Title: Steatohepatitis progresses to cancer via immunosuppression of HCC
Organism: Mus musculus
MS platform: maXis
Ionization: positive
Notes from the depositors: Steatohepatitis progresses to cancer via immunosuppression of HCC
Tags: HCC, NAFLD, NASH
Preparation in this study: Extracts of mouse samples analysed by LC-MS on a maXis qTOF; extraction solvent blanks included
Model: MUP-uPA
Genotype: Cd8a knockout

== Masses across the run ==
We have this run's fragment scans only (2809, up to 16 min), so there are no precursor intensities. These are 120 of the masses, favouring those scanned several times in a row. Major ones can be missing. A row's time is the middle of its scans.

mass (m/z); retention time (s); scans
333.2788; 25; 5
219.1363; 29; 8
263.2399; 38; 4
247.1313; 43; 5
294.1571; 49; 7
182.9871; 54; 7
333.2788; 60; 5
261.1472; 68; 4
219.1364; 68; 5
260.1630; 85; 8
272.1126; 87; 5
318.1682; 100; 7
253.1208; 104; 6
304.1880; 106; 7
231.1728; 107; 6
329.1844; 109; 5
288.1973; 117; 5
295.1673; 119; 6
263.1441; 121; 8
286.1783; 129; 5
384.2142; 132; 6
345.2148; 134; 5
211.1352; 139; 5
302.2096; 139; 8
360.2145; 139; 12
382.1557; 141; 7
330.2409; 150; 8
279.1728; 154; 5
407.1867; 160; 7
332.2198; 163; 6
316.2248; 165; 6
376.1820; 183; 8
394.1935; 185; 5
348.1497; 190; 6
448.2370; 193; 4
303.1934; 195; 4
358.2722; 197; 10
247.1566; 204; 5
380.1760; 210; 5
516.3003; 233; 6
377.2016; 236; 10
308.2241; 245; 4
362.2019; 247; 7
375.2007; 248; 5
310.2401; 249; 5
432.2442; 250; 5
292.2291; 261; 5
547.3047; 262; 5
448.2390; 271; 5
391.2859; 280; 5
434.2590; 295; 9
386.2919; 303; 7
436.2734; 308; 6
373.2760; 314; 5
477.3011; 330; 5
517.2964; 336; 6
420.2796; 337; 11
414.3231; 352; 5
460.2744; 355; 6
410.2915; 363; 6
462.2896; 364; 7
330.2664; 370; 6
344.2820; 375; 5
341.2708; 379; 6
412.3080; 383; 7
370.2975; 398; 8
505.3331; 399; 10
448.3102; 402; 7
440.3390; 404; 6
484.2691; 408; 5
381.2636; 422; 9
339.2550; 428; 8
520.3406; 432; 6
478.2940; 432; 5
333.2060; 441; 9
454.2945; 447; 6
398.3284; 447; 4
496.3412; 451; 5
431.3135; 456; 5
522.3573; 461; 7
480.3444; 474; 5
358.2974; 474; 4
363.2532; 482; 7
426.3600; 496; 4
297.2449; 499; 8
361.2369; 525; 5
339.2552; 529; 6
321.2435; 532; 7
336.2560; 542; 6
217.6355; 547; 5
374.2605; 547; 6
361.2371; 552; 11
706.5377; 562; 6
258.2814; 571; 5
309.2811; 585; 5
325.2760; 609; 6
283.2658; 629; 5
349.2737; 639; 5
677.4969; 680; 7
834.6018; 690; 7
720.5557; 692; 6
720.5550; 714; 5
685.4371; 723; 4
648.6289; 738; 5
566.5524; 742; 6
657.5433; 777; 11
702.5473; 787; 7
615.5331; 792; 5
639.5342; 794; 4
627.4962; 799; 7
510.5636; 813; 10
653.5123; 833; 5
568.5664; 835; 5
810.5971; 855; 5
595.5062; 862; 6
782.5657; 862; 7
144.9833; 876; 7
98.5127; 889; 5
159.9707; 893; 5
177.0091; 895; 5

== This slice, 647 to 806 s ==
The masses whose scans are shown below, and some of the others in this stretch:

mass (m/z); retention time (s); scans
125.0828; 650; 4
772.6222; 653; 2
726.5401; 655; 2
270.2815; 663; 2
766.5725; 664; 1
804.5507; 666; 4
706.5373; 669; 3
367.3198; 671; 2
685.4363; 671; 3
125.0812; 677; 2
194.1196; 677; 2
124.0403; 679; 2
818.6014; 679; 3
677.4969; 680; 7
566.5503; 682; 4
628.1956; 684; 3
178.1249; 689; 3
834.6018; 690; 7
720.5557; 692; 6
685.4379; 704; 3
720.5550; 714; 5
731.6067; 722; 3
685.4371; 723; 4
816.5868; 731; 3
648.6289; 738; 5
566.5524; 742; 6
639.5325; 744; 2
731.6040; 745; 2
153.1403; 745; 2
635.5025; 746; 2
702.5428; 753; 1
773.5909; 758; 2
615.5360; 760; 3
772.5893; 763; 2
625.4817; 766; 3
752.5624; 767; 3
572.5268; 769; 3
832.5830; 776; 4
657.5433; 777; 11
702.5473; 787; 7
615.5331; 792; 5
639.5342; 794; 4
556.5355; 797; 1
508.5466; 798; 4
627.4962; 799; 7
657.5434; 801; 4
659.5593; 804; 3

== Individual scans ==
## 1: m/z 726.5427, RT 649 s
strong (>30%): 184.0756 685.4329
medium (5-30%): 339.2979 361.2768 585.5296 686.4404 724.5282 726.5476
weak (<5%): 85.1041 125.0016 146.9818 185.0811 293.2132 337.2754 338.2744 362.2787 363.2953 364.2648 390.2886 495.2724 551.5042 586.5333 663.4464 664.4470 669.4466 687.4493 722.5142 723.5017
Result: Best ion formula, uncertain: C41H77NO7P+. This scan alone may not settle the call.
Peak assignments: 361.2768 = C23H37O3+ | 585.5296 = C39H69O3+ loss of C2H8NO4P | 726.5476 = C41H77NO7P+ precursor

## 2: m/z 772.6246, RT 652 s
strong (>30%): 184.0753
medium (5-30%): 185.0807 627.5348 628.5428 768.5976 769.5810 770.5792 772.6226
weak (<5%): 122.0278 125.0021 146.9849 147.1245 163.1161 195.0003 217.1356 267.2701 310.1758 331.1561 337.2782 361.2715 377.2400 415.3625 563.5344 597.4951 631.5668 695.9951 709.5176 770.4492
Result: Likely the lipid PC O-36:2 (C44H86NO7P, [M+H]+).
Peak assignments: 628.5428 = C37H75NO4P+ loss of C7H12O3 | 772.6226 = C44H87NO7P+ precursor

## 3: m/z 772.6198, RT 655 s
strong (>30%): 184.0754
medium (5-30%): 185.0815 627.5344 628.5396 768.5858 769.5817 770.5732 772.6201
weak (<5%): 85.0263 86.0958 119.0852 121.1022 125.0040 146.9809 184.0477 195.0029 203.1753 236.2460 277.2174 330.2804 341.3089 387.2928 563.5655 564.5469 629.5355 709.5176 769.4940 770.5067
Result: Ion C44H87NO7P+, likely [M+H]+ of C44H86NO7P; structure open. Class: Glycerophospholipids.
Peak assignments: 86.0958 = C5H12N+ | 341.3089 = C21H41O3+ | 772.6201 = C44H87NO7P+ precursor

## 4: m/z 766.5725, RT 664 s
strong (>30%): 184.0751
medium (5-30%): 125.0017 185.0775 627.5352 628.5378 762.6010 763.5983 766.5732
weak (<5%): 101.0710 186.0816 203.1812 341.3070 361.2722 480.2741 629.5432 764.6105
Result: Composition C44H81NO7P+; not identified further. Class: Glycerophospholipids.
Peak assignments: 125.0017 = C2H6O4P+ | 341.3070 = C21H41O3+ | 766.5732 = C44H81NO7P+ precursor

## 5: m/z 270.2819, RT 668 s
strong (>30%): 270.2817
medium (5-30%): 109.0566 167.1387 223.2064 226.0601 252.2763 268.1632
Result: Best ion formula, uncertain: C17H36NO+. This scan alone may not settle the call.

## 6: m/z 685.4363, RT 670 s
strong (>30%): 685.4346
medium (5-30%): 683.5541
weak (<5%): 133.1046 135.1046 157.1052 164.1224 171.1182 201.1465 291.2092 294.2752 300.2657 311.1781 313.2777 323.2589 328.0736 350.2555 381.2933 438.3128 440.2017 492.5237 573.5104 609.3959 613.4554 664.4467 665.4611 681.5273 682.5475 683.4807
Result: Composition C42H63NaO4P+; not identified further. Another ion of the same compound would help confirm this.

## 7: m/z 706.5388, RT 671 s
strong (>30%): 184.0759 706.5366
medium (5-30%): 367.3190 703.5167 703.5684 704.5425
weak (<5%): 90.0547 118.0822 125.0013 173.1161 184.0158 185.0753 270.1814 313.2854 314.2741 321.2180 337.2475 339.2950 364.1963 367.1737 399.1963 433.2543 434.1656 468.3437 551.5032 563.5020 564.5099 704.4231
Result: Likely the lipid PC 30:0 (C38H76NO8P, [M+H]+).
Peak assignments: 125.0013 = C2H6O4P+ | 706.5366 = C38H77NO8P+ precursor

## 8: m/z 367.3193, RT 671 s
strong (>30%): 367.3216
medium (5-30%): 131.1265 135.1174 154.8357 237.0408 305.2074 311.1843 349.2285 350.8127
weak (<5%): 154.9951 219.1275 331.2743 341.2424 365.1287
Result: Best ion formula, uncertain: C21H44NaO3+. This scan alone may not settle the call.

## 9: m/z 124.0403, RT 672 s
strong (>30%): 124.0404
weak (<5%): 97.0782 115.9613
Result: Best ion formula, uncertain: C6H6NO2+. This scan alone may not settle the call.

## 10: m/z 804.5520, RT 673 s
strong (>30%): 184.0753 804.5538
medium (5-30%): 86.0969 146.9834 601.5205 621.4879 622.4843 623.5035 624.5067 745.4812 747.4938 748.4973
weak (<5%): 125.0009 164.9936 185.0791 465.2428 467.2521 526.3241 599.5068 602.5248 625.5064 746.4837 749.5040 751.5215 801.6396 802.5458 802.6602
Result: Best ion formula, uncertain: C46H79NO8P+. This scan alone may not settle the call.
Peak assignments: 86.0969 = C5H12N+ | 146.9834 = C4H4O4P+ | 745.4812 = C43H70O8P+ loss of C3H9N | 747.4938 = C43H72O8P+ loss of C3H7N | 804.5538 = C46H79NO8P+ precursor

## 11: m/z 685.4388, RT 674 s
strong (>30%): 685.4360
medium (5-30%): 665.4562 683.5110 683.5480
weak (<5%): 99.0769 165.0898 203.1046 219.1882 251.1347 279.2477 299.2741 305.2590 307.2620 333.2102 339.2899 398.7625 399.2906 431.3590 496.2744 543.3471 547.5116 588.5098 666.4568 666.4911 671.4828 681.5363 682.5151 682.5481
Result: Composition C42H63NaO4P+; not identified further. Another ion of the same compound would help confirm this.

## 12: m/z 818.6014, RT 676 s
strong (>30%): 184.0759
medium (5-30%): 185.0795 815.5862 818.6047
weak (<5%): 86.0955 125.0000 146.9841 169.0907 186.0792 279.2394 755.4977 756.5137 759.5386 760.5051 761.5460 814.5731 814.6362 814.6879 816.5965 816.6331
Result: Likely the lipid PC 36:2;O2 (C44H84NO10P, [M+H]+).

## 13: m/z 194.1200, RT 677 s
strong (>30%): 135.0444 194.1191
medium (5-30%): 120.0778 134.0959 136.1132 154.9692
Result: Best ion formula, uncertain: C11H16NO2+. This scan alone may not settle the call.
Peak assignments: 134.0959 = C9H12N+ loss of C2H4O2 | 135.0444 = C8H7O2+ loss of C3H9N | 136.1132 = C9H14N+ loss of C2H2O2 | 194.1191 = C11H16NO2+ precursor

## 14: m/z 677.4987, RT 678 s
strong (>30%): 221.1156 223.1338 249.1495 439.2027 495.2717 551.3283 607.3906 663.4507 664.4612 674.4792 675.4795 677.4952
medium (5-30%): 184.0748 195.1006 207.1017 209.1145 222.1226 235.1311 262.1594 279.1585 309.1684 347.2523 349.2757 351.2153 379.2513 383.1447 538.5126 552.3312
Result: Best ion formula, uncertain: C40H69O8+. Another ion of the same compound would help confirm this.

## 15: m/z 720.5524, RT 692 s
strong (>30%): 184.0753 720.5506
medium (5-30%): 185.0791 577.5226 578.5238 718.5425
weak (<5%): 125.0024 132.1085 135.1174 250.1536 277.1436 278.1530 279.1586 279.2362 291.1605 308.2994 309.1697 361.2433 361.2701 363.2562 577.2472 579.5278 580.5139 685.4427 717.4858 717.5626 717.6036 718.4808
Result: Lipid PC 31:0 (C39H78NO8P, [M+H]+); chains and positions are not fixed.
Peak assignments: 125.0024 = C2H6O4P+ | 577.5226 = C37H69O4+ | 720.5506 = C39H79NO8P+ precursor

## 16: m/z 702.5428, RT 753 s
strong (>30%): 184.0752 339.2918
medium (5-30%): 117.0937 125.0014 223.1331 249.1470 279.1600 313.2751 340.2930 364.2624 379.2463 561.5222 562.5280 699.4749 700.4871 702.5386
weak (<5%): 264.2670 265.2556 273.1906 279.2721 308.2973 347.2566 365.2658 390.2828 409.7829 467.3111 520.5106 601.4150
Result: Best ion formula, uncertain: C39H77NO7P+.
Peak assignments: 125.0014 = C2H6O4P+ | 223.1331 = C13H19O3+ | 279.1600 = C16H23O4+ | 279.2721 = C19H35O+ | 313.2751 = C19H37O3+ | 339.2918 = C21H39O3+ | 390.2828 = C20H41NO4P+ | 467.3111 = C23H48O7P+

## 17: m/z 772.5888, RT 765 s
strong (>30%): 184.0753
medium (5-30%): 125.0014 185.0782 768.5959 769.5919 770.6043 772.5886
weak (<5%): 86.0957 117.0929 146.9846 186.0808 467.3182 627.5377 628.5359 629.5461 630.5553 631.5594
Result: Best ion formula, uncertain: C43H83NO8P+. This scan alone may not settle the call.
Peak assignments: 125.0014 = C2H6O4P+ | 772.5886 = C43H83NO8P+ precursor

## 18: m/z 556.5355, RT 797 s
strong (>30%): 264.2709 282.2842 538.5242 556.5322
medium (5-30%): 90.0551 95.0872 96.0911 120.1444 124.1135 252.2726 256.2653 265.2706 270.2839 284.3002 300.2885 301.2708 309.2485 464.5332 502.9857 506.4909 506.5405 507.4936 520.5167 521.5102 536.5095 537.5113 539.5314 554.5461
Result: Tentatively the lipid Cer 34:0;O3 (C34H69NO4, [M+H]+).
Peak assignments: 90.0551 = C3H8NO2+ | 95.0872 = C7H11+ | 124.1135 = C8H14N+ | 252.2726 = C17H34N+ | 256.2653 = C16H34NO+ | 264.2709 = C18H34N+ | 270.2839 = C17H36NO+ | 282.2842 = C18H36NO+ | 300.2885 = C18H38NO2+ | 506.4909 = C33H64NO2+ | 520.5167 = C34H66NO2+ loss of 2 H2O | 538.5242 = C34H68NO3+ loss of H2O | 556.5322 = C34H70NO4+ precursor

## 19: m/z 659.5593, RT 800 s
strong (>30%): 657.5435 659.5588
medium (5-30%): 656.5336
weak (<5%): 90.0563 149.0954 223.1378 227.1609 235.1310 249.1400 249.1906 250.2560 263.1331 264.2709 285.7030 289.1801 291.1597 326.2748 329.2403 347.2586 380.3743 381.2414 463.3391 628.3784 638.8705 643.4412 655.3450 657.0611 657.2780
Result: Best ion formula, uncertain: C42H75O5+. This scan alone may not settle the call.

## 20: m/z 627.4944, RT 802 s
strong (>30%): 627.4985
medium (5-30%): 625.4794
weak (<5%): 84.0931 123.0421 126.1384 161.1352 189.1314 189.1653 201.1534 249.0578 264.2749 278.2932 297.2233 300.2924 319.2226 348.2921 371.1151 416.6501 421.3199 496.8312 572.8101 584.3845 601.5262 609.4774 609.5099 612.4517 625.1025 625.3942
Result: Best ion formula, uncertain: C40H67O5+. This scan alone may not settle the call.

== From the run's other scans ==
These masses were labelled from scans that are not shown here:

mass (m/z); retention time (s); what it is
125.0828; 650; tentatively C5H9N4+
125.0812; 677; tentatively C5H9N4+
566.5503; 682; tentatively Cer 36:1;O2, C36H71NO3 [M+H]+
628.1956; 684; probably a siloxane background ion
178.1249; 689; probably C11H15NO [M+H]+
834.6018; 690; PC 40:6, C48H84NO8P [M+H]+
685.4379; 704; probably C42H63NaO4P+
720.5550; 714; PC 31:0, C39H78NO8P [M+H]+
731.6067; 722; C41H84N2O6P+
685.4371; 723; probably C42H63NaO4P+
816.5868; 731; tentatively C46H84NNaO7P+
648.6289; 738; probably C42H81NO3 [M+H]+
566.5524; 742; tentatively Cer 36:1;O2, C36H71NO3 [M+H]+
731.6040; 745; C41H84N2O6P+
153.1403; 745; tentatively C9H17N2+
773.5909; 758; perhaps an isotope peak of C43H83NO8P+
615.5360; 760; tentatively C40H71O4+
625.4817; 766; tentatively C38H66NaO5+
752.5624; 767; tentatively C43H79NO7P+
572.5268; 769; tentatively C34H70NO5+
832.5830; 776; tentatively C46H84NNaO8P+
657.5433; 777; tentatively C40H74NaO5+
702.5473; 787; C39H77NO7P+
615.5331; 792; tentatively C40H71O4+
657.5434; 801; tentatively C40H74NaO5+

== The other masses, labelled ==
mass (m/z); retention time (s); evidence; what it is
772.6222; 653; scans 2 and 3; likely PC O-36:2, C44H86NO7P [M+H]+
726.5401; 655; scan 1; tentatively C41H77NO7P+
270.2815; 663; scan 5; tentatively C17H36NO+
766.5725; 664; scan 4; C44H81NO7P+
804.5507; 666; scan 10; tentatively C46H79NO8P+
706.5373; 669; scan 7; likely PC 30:0, C38H76NO8P [M+H]+
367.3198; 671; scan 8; tentatively C21H44NaO3+
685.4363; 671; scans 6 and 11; probably C42H63NaO4P+
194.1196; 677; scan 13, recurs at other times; tentatively C11H16NO2+ (perhaps background, or a peak's tail)
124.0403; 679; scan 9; tentatively C6H6NO2+
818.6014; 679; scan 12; likely PC 36:2;O2, C44H84NO10P [M+H]+
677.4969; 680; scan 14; tentatively C40H69O8+
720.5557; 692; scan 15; PC 31:0, C39H78NO8P [M+H]+
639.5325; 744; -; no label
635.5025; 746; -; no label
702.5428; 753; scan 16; tentatively C39H77NO7P+
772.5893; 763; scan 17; tentatively C43H83NO8P+
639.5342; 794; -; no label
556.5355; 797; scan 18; tentatively Cer 34:0;O3, C34H69NO4 [M+H]+
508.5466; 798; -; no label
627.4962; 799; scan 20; tentatively C40H67O5+
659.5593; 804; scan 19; tentatively C42H75O5+